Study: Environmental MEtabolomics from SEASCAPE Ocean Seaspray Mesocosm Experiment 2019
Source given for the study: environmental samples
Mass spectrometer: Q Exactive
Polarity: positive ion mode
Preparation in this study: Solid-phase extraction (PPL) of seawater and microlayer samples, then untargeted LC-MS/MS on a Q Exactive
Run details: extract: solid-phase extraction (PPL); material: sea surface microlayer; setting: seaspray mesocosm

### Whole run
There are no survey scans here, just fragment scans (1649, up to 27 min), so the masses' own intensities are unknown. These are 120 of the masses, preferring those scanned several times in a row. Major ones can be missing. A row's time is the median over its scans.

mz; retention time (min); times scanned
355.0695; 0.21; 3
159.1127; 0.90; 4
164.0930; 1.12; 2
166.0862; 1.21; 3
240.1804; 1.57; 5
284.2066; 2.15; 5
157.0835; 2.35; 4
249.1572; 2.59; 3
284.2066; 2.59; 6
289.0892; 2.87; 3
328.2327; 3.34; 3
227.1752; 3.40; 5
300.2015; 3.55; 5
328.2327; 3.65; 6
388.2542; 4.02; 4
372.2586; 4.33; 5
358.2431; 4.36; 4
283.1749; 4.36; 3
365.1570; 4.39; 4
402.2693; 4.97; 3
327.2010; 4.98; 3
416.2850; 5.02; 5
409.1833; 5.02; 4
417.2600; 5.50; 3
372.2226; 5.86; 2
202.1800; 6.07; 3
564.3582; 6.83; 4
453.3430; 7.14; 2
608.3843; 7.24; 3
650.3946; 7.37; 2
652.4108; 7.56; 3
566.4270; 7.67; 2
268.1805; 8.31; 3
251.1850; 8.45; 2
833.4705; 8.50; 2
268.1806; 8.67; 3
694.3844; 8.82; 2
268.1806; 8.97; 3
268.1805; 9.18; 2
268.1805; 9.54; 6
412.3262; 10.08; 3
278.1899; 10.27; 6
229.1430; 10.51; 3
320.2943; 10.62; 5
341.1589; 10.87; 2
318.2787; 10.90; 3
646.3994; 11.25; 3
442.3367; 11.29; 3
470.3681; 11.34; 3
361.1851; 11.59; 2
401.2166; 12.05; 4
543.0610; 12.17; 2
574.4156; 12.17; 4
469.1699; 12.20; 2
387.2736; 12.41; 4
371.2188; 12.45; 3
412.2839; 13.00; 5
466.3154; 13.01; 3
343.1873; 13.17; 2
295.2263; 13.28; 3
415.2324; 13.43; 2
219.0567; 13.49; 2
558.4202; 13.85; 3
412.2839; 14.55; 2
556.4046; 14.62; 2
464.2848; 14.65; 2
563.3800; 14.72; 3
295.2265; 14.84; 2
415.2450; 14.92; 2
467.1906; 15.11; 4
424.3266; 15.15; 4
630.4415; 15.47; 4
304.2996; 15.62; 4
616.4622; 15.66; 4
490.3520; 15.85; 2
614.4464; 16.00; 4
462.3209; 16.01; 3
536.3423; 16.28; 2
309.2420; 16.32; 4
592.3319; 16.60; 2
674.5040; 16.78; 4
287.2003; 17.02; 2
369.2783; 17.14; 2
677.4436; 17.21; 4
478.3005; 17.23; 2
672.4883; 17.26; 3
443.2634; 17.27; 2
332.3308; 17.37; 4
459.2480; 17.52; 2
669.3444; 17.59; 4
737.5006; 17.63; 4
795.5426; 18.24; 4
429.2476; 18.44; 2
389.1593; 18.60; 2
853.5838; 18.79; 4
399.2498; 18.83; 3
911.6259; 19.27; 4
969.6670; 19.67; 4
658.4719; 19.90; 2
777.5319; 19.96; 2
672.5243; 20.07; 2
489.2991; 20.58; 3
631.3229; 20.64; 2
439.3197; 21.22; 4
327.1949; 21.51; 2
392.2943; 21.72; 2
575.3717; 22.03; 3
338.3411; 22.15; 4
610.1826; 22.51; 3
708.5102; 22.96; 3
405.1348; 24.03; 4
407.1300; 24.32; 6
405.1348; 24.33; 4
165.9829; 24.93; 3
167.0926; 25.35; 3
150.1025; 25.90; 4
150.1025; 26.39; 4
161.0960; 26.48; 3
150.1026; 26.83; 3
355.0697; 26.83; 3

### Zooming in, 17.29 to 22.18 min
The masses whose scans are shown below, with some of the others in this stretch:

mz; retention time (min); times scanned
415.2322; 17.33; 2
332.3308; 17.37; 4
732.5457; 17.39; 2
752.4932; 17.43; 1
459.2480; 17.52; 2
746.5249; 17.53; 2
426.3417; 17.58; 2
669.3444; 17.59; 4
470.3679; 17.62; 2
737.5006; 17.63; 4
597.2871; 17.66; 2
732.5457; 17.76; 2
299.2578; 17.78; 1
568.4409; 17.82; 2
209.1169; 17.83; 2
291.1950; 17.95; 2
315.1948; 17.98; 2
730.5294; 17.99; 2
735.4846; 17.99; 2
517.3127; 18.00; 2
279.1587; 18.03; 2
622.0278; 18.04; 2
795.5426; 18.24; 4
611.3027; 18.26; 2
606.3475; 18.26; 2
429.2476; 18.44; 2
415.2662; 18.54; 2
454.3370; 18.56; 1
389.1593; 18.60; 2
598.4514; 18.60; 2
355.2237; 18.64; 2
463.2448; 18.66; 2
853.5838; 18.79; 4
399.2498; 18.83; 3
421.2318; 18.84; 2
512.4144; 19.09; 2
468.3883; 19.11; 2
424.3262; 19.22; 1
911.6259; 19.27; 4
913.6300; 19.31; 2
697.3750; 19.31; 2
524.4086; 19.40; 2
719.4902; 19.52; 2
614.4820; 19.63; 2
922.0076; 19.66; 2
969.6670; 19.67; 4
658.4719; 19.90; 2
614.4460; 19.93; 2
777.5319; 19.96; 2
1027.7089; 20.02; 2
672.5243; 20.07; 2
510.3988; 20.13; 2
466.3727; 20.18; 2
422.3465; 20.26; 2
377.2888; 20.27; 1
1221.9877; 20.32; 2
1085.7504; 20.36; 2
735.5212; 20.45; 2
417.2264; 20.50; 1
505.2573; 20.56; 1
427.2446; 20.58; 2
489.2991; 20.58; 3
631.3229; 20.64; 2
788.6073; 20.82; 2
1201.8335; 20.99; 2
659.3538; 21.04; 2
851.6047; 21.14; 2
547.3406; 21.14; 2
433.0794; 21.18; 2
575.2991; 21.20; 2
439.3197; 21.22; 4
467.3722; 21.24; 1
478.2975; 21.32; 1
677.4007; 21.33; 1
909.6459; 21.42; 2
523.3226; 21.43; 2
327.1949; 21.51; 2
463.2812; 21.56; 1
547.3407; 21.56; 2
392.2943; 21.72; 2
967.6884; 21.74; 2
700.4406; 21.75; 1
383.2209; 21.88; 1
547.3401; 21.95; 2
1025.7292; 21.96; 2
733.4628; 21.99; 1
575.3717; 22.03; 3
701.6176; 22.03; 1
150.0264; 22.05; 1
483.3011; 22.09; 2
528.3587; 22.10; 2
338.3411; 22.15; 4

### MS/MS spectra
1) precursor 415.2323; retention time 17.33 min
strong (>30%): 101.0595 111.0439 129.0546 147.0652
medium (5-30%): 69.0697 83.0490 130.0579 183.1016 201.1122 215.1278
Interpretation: Ion C21H35O8+, likely [M+H]+ of C21H34O8; structure open. Confidence 0.85.
Peaks:
  69.0697 C5H9+
  83.0490 C5H7O+
  101.0595 C5H9O2+
  111.0439 C6H7O2+
  129.0546 C6H9O3+
  147.0652 C6H11O4+
  183.1016 C10H15O3+
  201.1122 C10H17O4+
  215.1278 C11H19O4+

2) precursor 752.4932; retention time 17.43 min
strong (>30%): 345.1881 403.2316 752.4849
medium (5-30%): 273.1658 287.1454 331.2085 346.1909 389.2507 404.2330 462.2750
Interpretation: Ranked ion formulas (unconfirmed): C38H72N3NaO8P+ 0.57. Top candidate: [M+Na]+ of C38H72N3O8P.

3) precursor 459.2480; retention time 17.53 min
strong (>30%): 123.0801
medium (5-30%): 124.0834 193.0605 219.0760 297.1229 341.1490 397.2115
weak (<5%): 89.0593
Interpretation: Ion C25H35N2O6+, likely [M+H]+ of C25H34N2O6; structure open. Confidence 0.90.
Peaks:
  123.0801 C8H11O+
  193.0605 C9H9N2O3+
  219.0760 C11H11N2O3+
  297.1229 C17H17N2O3+ (C8H18O3 lost)
  341.1490 C19H21N2O4+ (C6H14O2 lost)
  397.2115 C23H29N2O4+ (C2H6O2 lost)

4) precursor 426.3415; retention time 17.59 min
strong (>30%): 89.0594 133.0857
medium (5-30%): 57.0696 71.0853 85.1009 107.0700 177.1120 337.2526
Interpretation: [M+NH4]+ of C21H44O7; a weak lead is CCCCCCCCCOCCOCCOCCOCCOCCOCCO or something close to it. Confidence 0.51. Class: Organooxygen compounds.
Peaks:
  57.0696 C4H9+
  71.0853 C5H11+
  85.1009 C6H13+
  89.0594 C4H9O2+
  107.0700 C4H11O3+
  133.0857 C6H13O3+
  177.1120 C8H17O4+
Structure candidates for C21H44O7 [M+NH4]+, most likely first:
  CCCCCCCCCOCCOCCOCCOCCOCCOCCO, p=0.37
  CC(C)CCCCCCOCCOCCOCCOCCOCCOCCO (in silico), p=0.04
  other, p=0.59

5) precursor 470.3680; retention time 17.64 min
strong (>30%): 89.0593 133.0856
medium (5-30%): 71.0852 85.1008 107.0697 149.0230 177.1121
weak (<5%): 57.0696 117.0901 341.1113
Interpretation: [M+NH4]+ of C23H48O8; a weak lead is CCCCCCCCCOCCOCCOCCOCCOCCOCCOCCO or something close to it. Confidence 0.52. Class: Organooxygen compounds.
Peaks:
  57.0696 C4H9+
  71.0852 C5H11+
  85.1008 C6H13+
  89.0593 C4H9O2+
  107.0697 C4H11O3+
  117.0901 C6H13O2+
  133.0856 C6H13O3+
  177.1121 C8H17O4+
Structure candidates for C23H48O8 [M+NH4]+, most likely first:
  CCCCCCCCCOCCOCCOCCOCCOCCOCCOCCO, p=0.41
  CCC(C)CCCCCOCCOCCOCCOCCOCCOCCOCCO (in silico), p=0.03
  CC(C)CCCCCCOCCOCCOCCOCCOCCOCCOCCO (in silico), p=0.03
  other, p=0.53

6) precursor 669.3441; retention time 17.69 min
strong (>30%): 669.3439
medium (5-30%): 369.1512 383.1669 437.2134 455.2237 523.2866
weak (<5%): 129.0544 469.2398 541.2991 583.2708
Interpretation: Ion C32H54NaO13+, likely [M+Na]+ of C32H54O13; structure open. Confidence 0.88.
Peaks:
  129.0544 C6H9O3+
  369.1512 C16H26NaO8+
  383.1669 C17H28NaO8+
  437.2134 C21H34NaO8+
  455.2237 C21H36NaO9+
  469.2398 C22H38NaO9+
  523.2866 C26H44NaO9+ (C6H10O4 lost)
  541.2991 C28H45O10+ (C4H9NaO3 lost)
  583.2708 C27H44NaO12+ (C5H10O lost)
  669.3439 C32H54NaO13+ precursor

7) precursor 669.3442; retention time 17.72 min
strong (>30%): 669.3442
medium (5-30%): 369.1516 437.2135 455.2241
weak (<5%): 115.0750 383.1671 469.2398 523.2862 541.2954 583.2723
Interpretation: Ion C32H54NaO13+, likely [M+Na]+ of C32H54O13; structure open. Confidence 0.88.
Peaks:
  115.0750 C6H11O2+
  369.1516 C16H26NaO8+
  383.1671 C17H28NaO8+
  437.2135 C21H34NaO8+
  455.2241 C21H36NaO9+
  469.2398 C22H38NaO9+
  523.2862 C26H44NaO9+ (C6H10O4 lost)
  669.3442 C32H54NaO13+ precursor

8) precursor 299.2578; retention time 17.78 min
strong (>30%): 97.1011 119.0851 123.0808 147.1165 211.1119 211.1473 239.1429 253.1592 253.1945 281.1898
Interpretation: Ion C18H35O3+, likely [M+H]+ of C18H34O3; structure open.

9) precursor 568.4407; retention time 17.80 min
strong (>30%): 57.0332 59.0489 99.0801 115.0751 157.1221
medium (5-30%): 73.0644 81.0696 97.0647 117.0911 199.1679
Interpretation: Ion C29H62NO9+, likely [M+NH4]+ of C29H58O9; structure open. Confidence 0.86. Class: Organooxygen compounds.
Peaks:
  57.0332 C3H5O+
  59.0489 C3H7O+
  73.0644 C4H9O+
  81.0696 C6H9+
  97.0647 C6H9O+
  99.0801 C6H11O+
  115.0751 C6H11O2+
  117.0911 C6H13O2+
  157.1221 C9H17O2+

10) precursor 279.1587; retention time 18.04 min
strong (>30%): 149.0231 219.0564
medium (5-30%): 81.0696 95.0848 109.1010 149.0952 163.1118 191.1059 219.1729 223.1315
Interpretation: Ion C16H23O4+, likely [M+H]+ of C16H22O4; structure open. Confidence 0.99. Class: Benzene and substituted derivatives.
Peaks:
  81.0696 C6H9+ (C10H14O4 lost)
  95.0848 C7H11+ (C9H12O4 lost)
  109.1010 C8H13+ (C8H10O4 lost)
  149.0231 C8H5O3+ (C8H18O lost)
  149.0952 C10H13O+ (C6H10O3 lost)
  163.1118 C11H15O+ (C5H8O3 lost)
  191.1059 C12H15O2+ (C4H8O2 lost)
  223.1315 C13H19O3+ (C3H4O lost)

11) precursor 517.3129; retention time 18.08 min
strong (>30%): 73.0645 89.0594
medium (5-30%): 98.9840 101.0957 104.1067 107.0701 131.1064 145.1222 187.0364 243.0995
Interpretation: Tentative composition C23H50O10P+. Confidence 0.61.
Peaks:
  73.0645 C4H9O+
  89.0594 C4H9O2+
  98.9840 H4O4P+
  101.0957 C6H13O+
  107.0701 C4H11O3+
  131.1064 C7H15O2+
  145.1222 C8H17O2+
  187.0364 C4H12O6P+
  243.0995 C8H20O6P+

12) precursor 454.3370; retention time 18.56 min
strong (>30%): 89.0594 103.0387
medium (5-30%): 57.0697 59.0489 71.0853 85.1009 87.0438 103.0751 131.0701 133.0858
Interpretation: Ion C22H48NO8+, likely [M+NH4]+ of C22H44O8; structure open. Confidence 0.99. Class: Carboxylic acids and derivatives.
Peaks:
  57.0697 C4H9+
  59.0489 C3H7O+
  71.0853 C5H11+
  85.1009 C6H13+
  87.0438 C4H7O2+
  89.0594 C4H9O2+
  103.0387 C4H7O3+
  103.0751 C5H11O2+
  131.0701 C6H11O3+
  133.0858 C6H13O3+
Structure candidates for C22H44O8 [M+NH4]+, most likely first:
  CCCCCCCCCCOCCOCCOCCOCCOCCOCC(=O)O, p=0.24
  other, p=0.76

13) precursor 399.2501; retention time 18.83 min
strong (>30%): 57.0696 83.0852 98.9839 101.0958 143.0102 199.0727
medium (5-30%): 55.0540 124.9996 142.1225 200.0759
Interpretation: Tri(butoxyethyl)phosphate, C18H39O7P, [M+H]+, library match (level 2). SMILES CCCCOCCOP(=O)(OCCOCCCC)OCCOCCCC. Compound class: Organic acids and derivatives > Organic phosphoric acids and derivatives.
Peaks:
  55.0540 C4H7+
  57.0696 C4H9+
  83.0852 C6H11+
  98.9839 H4O4P+
  101.0958 C6H13O+
  124.9996 C2H6O4P+
  143.0102 C2H8O5P+
  199.0727 C6H16O5P+

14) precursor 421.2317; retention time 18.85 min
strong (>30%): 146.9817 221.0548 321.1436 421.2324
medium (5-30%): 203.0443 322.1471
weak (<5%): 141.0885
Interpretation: Comes out with scan 13, and together they fit one molecule, C18H39O7P, as [M+H]+ there and [M+Na]+ here. That would make the ion C18H39NaO7P+.
Peaks:
  141.0885 C6H14NaO2+
  146.9817 C2H5NaO4P+
  203.0443 C6H13NaO4P+
  221.0548 C6H15NaO5P+
  321.1436 C12H27NaO6P+ (C6H12O lost)
  421.2324 C18H39NaO7P+ precursor
Structure candidates for C18H39O7P [M+Na]+, most likely first:
  Tri(butoxyethyl)phosphate, CCCCOCCOP(=O)(OCCOCCCC)OCCOCCCC, p=0.17
  other, p=0.83

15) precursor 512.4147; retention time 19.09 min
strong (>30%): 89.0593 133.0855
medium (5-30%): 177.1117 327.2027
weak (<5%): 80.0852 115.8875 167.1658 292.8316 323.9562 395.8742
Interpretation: Ion C26H58NO8+, likely [M+NH4]+ of C26H54O8; structure open. Confidence 0.95. Class: Organooxygen compounds.
Peaks:
  89.0593 C4H9O2+
  133.0855 C6H13O3+
  177.1117 C8H17O4+

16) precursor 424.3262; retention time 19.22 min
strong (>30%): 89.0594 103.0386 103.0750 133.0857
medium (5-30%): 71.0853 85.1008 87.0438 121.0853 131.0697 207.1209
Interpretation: Ion C21H46NO7+, likely [M+NH4]+ of C21H42O7; structure open. Confidence 0.95.
Peaks:
  71.0853 C5H11+
  85.1008 C6H13+
  87.0438 C4H7O2+
  89.0594 C4H9O2+
  103.0386 C4H7O3+
  103.0750 C5H11O2+
  121.0853 C5H13O3+
  131.0697 C6H11O3+
  133.0857 C6H13O3+
Structure candidates for C21H42O7 [M+NH4]+, most likely first:
  CCCCCCCCCCCOCCOCCOCCOCCOCC(=O)O, p=0.50
  other, p=0.50

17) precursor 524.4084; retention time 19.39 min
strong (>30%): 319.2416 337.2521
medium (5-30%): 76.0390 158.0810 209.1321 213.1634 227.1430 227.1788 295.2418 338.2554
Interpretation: Ranked ion formulas (unconfirmed): C34H54NO3+ 0.73. Under C34H54NO3+: assigned product ions: 337.2521 C24H33O+, 319.2416 C24H31+, 295.2418 C22H31+, 227.1788 C17H23+, 227.1430 C16H19O+, 213.1634 C16H21+, 209.1321 C16H17+, 158.0810 C7H12NO3+, 76.0390 C2H6NO2+.

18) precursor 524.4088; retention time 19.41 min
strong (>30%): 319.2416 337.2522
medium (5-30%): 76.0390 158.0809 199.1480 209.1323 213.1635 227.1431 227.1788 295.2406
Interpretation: Formula only (level 4): ion C34H54NO3+; adduct uncertain.
Peaks:
  76.0390 C2H6NO2+
  158.0809 C7H12NO3+
  199.1480 C15H19+
  209.1323 C16H17+
  213.1635 C16H21+
  227.1431 C16H19O+
  227.1788 C17H23+
  295.2406 C22H31+
  319.2416 C24H31+
  337.2522 C24H33O+ (C10H21NO2 lost)

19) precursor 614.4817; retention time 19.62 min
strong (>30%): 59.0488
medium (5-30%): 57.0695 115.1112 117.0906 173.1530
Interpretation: Ion C31H68NO10+, likely [M+NH4]+ of C31H64O10; structure open. Confidence 0.94. Class: Organooxygen compounds.
Peaks:
  57.0695 C4H9+
  59.0488 C3H7O+
  115.1112 C7H15O+
  117.0906 C6H13O2+
  173.1530 C10H21O2+
Structure candidates for C31H64O10 [M+NH4]+, most likely first:
  CCCCOCC(C)OCC(C)OCC(C)OCC(C)OCC(C)OCC(C)OCC(C)OCC(C)OCC(C)O, p=0.46
  CCCCOC(C)COC(C)COC(C)COC(C)COC(C)COC(C)COC(C)COC(C)COC(C)CO, p=0.09
  other, p=0.45

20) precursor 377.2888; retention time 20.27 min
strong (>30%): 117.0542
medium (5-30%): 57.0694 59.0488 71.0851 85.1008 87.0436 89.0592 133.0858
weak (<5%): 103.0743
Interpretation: Ion C20H41O6+, likely [M+H]+ of C20H40O6; structure open. Confidence 0.99. Class: Carboxylic acids and derivatives.
Peaks:
  57.0694 C4H9+
  59.0488 C3H7O+
  71.0851 C5H11+
  85.1008 C6H13+
  87.0436 C4H7O2+
  89.0592 C4H9O2+
  103.0743 C5H11O2+
  117.0542 C5H9O3+
  133.0858 C6H13O3+
Structure candidates for C20H40O6 [M+H]+, most likely first:
  CCCCCCCCCCCOCCOCCOCCOCC(=O)OC (in silico), p=0.15
  other, p=0.85

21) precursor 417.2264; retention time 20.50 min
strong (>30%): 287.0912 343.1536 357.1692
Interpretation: The ion is C24H33O6+. Confidence 0.99.
Peaks:
  287.0912 C16H15O5+ (C8H18O lost)
  343.1536 C20H23O5+ (C4H10O lost)
  357.1692 C21H25O5+ (C3H8O lost)

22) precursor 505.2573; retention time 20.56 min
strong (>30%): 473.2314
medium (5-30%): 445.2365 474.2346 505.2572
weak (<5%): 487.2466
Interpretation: Tentative composition C31H37O6+. Confidence 0.68.
Peaks:
  445.2365 C29H33O4+ (C2H4O2 lost)
  473.2314 C30H33O5+ (CH4O lost)
  487.2466 C31H35O5+ (H2O lost)
  505.2572 C31H37O6+ precursor

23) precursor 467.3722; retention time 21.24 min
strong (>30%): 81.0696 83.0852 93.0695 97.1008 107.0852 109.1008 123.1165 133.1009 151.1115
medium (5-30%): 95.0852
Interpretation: The ion is C28H51O5+. Confidence 0.91.
Peaks:
  81.0696 C6H9+
  83.0852 C6H11+
  93.0695 C7H9+
  95.0852 C7H11+
  97.1008 C7H13+
  107.0852 C8H11+
  109.1008 C8H13+
  123.1165 C9H15+
  133.1009 C10H13+
  151.1115 C10H15O+

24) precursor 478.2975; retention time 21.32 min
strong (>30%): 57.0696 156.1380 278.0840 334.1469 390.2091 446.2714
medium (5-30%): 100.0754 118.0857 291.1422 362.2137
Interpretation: Losses from the precursor: CH4O to 446.2714. Ranked ion formulas (unconfirmed): C27H44NO4S+ 0.81. Under C27H44NO4S+: peaks explained: 446.2714 C26H40NO3S+, 390.2091 C22H32NO3S+, 362.2137 C21H32NO2S+, 334.1469 C18H24NO3S+, 278.0840 C14H16NO3S+, 156.1380 C9H18NO+, 118.0857 C5H12NO2+, 100.0754 C5H10NO+, 57.0696 C4H9+.

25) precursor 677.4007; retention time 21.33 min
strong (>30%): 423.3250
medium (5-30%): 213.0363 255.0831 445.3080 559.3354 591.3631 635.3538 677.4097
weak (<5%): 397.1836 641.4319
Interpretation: Ranked ion formulas (unconfirmed): C39H58NaO8+ 0.27.

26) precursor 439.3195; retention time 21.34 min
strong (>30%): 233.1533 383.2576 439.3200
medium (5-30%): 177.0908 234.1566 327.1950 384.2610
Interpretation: Ion C29H43O3+, likely [M+H]+ of C29H42O3; structure open. Confidence 0.99. Class: Benzene and substituted derivatives.
Peaks:
  177.0908 C11H13O2+
  233.1533 C15H21O2+
  327.1950 C21H27O3+ (C8H16 lost)
  383.2576 C25H35O3+ (C4H8 lost)
  439.3200 C29H43O3+ precursor

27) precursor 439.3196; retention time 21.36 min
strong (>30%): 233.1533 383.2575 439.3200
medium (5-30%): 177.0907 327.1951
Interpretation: Ion C29H43O3+, likely [M+H]+ of C29H42O3; structure open. Confidence 0.99. Class: Benzene and substituted derivatives.
Peaks:
  177.0907 C11H13O2+
  233.1533 C15H21O2+
  327.1951 C21H27O3+ (C8H16 lost)
  383.2575 C25H35O3+ (C4H8 lost)
  439.3200 C29H43O3+ precursor

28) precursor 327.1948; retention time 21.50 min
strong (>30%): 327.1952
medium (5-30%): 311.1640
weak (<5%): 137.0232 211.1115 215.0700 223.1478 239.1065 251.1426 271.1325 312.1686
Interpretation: The ion is C21H27O3+. Confidence 0.99.
Peaks:
  137.0232 C7H5O3+ (C14H22 lost)
  211.1115 C15H15O+ (C6H12O2 lost)
  215.0700 C13H11O3+ (C8H16 lost)
  223.1478 C17H19+ (C4H8O3 lost)
  239.1065 C16H15O2+ (C5H12O lost)
  251.1426 C18H19O+ (C3H8O2 lost)
  271.1325 C17H19O3+ (C4H8 lost)
  311.1640 C20H23O3+ (CH4 lost)
  327.1952 C21H27O3+ precursor

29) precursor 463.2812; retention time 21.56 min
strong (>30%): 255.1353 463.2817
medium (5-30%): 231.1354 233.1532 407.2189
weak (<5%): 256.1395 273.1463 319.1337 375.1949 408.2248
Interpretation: Ion C28H40NaO4+, likely [M+Na]+ of C28H40O4; structure open. Confidence 0.98. Class: Prenol lipids.
Peaks:
  231.1354 C13H20NaO2+
  233.1532 C15H21O2+
  255.1353 C15H20NaO2+
  273.1463 C15H22NaO3+ (C13H18O lost)
  407.2189 C24H32NaO4+ (C4H8 lost)
  463.2817 C28H40NaO4+ precursor
Structure candidates for C28H40O4 [M+Na]+, most likely first:
  CCCCCC=CC(C)=CC=CC(=O)OC1CCC2C(O)c3occ(C)c3CC2(C)C1C, p=0.06
  CCCCCC=CC(C)=CC=CC(=O)OC1CCC2C(=O)C(=O)C(=C(C)C)CC2(C)C1C (in silico), p=0.06
  other, p=0.88

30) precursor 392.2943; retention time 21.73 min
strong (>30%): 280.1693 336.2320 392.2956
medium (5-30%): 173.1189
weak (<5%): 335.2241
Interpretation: Ion C27H38NO+, likely [M+H]+ of C27H37NO; structure open. Confidence 0.81.
Peaks:
  280.1693 C19H22NO+ (C8H16 lost)
  336.2320 C23H30NO+ (C4H8 lost)
  392.2956 C27H38NO+ precursor

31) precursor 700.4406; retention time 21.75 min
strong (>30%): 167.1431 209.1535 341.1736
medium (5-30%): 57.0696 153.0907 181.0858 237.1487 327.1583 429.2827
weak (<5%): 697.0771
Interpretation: Ranked ion formulas (unconfirmed): C40H62NO9+ 0.81. Top candidate: [M+H]+ of C40H61NO9. Under C40H62NO9+: assigned product ions: 429.2827 C23H41O7+, 341.1736 C21H25O4+, 327.1583 C20H23O4+, 237.1487 C14H21O3+, 209.1535 C13H21O2+, 181.0858 C10H13O3+, 167.1431 C11H19O+, 153.0907 C9H13O2+, 57.0696 C4H9+.

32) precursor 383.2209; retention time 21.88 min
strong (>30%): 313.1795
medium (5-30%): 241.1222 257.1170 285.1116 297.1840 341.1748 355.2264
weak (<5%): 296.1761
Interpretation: Tentative composition C24H31O4+. Confidence 0.70.
Peaks:
  241.1222 C16H17O2+ (C8H14O2 lost)
  257.1170 C16H17O3+ (C8H14O lost)
  285.1116 C17H17O4+ (C7H14 lost)
  297.1840 C20H25O2+ (C4H6O2 lost)
  313.1795 C20H25O3+ (C4H6O lost)
  341.1748 C21H25O4+ (C3H6 lost)
  355.2264 C23H31O3+ (CO lost)

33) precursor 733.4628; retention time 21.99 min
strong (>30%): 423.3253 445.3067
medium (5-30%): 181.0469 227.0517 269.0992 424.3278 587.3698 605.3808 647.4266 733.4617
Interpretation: Ion C43H66NaO8+, likely [M+Na]+ of C43H66O8; structure open. Confidence 0.81.
Peaks:
  181.0469 C7H10NaO4+
  227.0517 C8H12NaO6+
  269.0992 C11H18NaO6+
  423.3253 C29H43O2+
  445.3067 C29H42NaO2+
  587.3698 C36H52NaO5+ (C7H14O3 lost)
  647.4266 C39H60NaO6+ (C4H6O2 lost)
  733.4617 C43H66NaO8+ precursor

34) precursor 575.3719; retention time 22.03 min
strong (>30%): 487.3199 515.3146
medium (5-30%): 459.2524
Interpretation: The ion is best explained as C37H51O5+.
Peaks:
  459.2524 C30H35O4+ (C7H16O lost)
  487.3199 C33H43O3+ (C4H8O2 lost)
  515.3146 C34H43O4+ (C3H8O lost)

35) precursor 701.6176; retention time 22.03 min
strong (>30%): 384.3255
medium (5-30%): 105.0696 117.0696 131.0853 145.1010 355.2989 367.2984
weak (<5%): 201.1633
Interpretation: [M+H]+ of C44H80N2O4; a weak lead is CCCCCCC(O)CCCCCCCCCCC(=O)NCc1cccc(CNC(=O)CCCCCCCCCCC(O)CCCCCC)c1 or something close to it. Confidence 0.52. Class: Fatty Acyls.
Peaks:
  105.0696 C8H9+
  117.0696 C9H9+
  131.0853 C10H11+
  145.1010 C11H13+
  201.1633 C15H21+
  355.2989 C25H39O+
  367.2984 C26H39O+
  384.3255 C26H42NO+

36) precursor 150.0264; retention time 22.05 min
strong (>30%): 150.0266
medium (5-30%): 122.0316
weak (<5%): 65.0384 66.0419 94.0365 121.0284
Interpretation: Losses from the precursor: CO to 122.0316.

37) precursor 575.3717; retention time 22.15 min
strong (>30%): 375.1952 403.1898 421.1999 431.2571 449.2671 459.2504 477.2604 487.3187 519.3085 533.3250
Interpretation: Losses from the precursor: C3H6 to 533.3250, C4H8 to 519.3085. Ranked ion formulas (unconfirmed): C29H55N2O7S+ 0.20.

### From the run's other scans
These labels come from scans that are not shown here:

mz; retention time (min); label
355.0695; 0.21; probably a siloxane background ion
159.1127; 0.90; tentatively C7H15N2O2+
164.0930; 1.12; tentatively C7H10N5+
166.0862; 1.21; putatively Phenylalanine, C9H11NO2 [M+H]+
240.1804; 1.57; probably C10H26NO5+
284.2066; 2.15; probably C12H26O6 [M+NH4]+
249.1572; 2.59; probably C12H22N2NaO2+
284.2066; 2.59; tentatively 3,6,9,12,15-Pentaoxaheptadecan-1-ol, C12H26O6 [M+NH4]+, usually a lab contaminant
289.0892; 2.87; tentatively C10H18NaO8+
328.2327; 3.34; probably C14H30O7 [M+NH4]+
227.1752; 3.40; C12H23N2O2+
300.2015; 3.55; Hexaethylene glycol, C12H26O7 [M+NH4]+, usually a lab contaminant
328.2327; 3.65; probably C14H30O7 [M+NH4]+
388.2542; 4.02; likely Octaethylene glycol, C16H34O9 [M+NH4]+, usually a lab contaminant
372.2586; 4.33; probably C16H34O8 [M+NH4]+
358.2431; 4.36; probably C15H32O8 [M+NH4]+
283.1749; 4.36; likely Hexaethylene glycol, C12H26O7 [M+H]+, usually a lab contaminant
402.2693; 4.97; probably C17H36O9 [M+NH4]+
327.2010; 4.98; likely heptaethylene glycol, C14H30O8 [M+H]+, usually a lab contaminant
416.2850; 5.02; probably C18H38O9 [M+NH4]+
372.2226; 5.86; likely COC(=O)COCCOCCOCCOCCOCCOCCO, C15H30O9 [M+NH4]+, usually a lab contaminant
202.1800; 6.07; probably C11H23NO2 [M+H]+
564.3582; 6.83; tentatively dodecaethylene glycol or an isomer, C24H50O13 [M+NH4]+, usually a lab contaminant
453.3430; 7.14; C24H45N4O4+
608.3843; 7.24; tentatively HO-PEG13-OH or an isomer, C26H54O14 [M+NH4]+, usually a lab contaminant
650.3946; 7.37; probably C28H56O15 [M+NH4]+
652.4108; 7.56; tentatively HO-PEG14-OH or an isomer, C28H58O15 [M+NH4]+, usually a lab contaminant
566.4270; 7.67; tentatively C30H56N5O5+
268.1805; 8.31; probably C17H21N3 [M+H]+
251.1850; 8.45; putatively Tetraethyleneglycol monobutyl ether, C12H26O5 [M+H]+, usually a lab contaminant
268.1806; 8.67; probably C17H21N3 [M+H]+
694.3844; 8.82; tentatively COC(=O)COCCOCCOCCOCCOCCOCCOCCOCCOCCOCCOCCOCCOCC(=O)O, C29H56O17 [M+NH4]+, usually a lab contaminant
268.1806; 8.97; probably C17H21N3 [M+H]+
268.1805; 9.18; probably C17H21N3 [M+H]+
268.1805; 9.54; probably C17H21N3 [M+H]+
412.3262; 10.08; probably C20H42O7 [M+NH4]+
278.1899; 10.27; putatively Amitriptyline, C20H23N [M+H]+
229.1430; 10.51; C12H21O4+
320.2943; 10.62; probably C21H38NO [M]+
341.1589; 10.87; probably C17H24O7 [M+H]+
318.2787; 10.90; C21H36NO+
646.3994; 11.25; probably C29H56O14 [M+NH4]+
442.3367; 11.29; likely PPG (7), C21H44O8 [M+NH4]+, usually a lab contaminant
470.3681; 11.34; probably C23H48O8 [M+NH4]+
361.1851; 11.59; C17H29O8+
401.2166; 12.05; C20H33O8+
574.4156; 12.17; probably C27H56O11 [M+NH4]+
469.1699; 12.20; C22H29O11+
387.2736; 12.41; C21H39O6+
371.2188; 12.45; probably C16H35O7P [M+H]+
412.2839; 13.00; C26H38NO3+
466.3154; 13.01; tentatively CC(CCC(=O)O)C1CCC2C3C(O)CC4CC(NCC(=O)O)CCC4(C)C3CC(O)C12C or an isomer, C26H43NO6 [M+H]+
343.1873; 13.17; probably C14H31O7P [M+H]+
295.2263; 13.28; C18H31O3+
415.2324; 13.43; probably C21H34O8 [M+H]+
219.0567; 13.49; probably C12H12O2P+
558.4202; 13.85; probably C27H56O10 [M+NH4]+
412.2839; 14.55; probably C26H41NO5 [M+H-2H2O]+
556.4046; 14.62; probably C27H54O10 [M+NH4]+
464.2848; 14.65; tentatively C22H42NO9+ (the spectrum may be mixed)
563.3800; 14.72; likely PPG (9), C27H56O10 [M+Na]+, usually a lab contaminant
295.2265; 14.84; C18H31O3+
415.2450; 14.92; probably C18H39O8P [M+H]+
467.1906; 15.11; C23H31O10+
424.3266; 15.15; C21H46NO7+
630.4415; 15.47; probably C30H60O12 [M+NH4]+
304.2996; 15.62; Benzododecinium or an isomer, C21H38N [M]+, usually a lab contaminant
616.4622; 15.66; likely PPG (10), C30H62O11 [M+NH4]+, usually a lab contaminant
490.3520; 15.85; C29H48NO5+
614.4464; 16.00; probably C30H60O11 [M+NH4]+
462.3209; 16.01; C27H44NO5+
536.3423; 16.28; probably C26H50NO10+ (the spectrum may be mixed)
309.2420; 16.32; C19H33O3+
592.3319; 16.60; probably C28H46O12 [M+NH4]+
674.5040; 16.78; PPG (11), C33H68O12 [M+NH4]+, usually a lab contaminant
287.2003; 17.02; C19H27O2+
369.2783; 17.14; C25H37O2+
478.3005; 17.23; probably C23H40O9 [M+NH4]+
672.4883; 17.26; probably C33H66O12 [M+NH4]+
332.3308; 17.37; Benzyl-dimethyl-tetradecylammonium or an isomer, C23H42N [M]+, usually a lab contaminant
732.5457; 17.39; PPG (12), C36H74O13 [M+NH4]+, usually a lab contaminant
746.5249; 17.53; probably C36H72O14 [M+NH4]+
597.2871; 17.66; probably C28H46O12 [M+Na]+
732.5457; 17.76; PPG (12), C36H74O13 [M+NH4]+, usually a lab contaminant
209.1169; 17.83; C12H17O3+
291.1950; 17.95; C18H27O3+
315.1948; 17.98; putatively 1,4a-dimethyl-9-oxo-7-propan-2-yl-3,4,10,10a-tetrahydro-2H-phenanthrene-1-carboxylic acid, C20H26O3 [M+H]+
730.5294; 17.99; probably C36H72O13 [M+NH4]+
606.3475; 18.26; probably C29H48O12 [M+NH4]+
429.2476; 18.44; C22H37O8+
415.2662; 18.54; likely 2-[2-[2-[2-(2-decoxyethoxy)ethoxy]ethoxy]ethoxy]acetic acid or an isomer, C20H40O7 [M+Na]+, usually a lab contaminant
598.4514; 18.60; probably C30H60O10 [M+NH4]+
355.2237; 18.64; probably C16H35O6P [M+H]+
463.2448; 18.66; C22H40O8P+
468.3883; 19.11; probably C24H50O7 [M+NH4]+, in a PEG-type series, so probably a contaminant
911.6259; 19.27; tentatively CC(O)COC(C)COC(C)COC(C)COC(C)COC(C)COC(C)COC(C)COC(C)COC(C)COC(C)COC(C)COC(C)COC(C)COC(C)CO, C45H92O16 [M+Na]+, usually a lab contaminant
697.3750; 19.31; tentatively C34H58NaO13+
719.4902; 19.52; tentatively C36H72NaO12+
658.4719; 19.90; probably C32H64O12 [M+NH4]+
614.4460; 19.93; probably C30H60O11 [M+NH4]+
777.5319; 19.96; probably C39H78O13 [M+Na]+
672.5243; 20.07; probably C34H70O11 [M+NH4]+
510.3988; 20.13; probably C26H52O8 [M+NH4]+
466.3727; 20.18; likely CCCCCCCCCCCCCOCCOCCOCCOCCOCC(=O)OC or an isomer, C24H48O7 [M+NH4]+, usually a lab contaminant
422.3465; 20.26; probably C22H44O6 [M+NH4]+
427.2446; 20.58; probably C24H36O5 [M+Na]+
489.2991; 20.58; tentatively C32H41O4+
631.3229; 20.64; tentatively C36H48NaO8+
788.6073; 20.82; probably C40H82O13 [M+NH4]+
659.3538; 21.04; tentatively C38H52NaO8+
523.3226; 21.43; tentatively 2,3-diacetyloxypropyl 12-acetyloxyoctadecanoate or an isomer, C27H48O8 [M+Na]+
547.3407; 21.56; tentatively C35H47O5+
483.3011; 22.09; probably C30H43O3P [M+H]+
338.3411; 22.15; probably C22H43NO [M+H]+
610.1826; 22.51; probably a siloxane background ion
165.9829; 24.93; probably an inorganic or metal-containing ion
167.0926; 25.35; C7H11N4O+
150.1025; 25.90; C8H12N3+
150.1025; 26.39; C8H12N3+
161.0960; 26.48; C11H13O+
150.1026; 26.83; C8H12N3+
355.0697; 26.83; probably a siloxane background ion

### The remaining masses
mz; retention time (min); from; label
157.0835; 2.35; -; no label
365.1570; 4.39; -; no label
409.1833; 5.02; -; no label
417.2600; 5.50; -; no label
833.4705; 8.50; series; likely an ethoxylated polymer, one of a series 44.026 Da apart in neutral mass
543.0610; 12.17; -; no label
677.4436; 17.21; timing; probably [M+Na]+ of the molecule that gives 672.4883 (C33H66O12)
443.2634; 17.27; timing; probably [M+H-H2O]+ of the molecule that gives 478.3005 (C23H40O9)
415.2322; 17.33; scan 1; probably C21H34O8 [M+H]+
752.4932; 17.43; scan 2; no label
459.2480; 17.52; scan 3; probably C25H34N2O6 [M+H]+
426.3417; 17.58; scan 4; tentatively CCCCCCCCCOCCOCCOCCOCCOCCOCCO or an isomer, C21H44O7 [M+NH4]+, usually a lab contaminant
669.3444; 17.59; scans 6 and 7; probably C32H54O13 [M+Na]+
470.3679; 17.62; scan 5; tentatively CCCCCCCCCOCCOCCOCCOCCOCCOCCOCCO or an isomer, C23H48O8 [M+NH4]+, usually a lab contaminant
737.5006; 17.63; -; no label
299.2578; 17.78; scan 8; probably C18H34O3 [M+H]+
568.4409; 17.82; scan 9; probably C29H58O9 [M+NH4]+
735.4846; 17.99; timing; probably [M+Na]+ of the molecule that gives 730.5294 (C36H72O13)
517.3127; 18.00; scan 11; tentatively C23H50O10P+
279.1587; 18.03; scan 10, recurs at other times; probably C16H22O4 [M+H]+ (perhaps background, or a peak's tail)
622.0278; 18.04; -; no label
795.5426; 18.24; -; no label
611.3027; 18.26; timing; probably [M+Na]+ of the molecule that gives 606.3475 (C29H48O12)
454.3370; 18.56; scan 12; probably C22H44O8 [M+NH4]+
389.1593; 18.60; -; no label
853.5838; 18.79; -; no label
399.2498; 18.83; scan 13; putatively Tri(butoxyethyl)phosphate, C18H39O7P [M+H]+, usually a lab contaminant
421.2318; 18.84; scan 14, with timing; probably [M+Na]+ of the molecule that gives 399.2498 (putatively Tri(butoxyethyl)phosphate), usually a lab contaminant
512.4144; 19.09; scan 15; probably C26H54O8 [M+NH4]+, in a PEG-type series, so probably a contaminant
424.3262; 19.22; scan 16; probably C21H42O7 [M+NH4]+
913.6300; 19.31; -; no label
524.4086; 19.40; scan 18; C34H54NO3+
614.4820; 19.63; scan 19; probably C31H64O10 [M+NH4]+
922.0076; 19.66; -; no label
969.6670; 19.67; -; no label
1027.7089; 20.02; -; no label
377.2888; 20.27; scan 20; probably C20H40O6 [M+H]+
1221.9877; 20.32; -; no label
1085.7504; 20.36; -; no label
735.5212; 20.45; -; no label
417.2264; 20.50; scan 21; C24H33O6+
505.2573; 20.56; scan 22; tentatively C31H37O6+
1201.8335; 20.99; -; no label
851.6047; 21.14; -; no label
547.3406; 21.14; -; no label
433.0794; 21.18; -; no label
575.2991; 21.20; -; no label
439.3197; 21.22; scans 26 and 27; probably C29H42O3 [M+H]+
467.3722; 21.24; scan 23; C28H51O5+
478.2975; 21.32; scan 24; no label
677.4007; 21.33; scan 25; no label
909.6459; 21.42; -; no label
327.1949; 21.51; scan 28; C21H27O3+
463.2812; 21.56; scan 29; probably C28H40O4 [M+Na]+
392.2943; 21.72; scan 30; probably C27H37NO [M+H]+
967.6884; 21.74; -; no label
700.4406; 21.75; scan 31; no label
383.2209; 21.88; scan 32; tentatively C24H31O4+
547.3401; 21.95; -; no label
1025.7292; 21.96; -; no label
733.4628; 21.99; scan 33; probably C43H66O8 [M+Na]+
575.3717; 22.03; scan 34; C37H51O5+
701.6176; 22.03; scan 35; tentatively CCCCCCC(O)CCCCCCCCCCC(=O)NCc1cccc(CNC(=O)CCCCCCCCCCC(O)CCCCCC)c1 or an isomer, C44H80N2O4 [M+H]+, usually a lab contaminant
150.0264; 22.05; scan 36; no label
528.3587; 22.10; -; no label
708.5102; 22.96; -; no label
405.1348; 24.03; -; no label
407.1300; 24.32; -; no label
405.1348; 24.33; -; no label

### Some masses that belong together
- At 17.23 min, 2 masses probably come from one molecule, C23H40O9: 478.3005 [M+NH4]+ and 443.2634 [M+H-H2O]+.
- At 17.26 min, 2 masses probably come from one molecule, C33H66O12: 672.4883 [M+NH4]+ and 677.4436 [M+Na]+.
- At 17.99 min, 2 masses probably come from one molecule, C36H72O13: 730.5294 [M+NH4]+ and 735.4846 [M+Na]+.
- At 18.26 min, 2 masses probably come from one molecule, C29H48O12: 606.3475 [M+NH4]+ and 611.3027 [M+Na]+.
- At 18.83 min, 2 masses probably come from one molecule, putatively Tri(butoxyethyl)phosphate (C18H39O7P), usually a lab contaminant: 399.2498 [M+H]+ and 421.2318 [M+Na]+.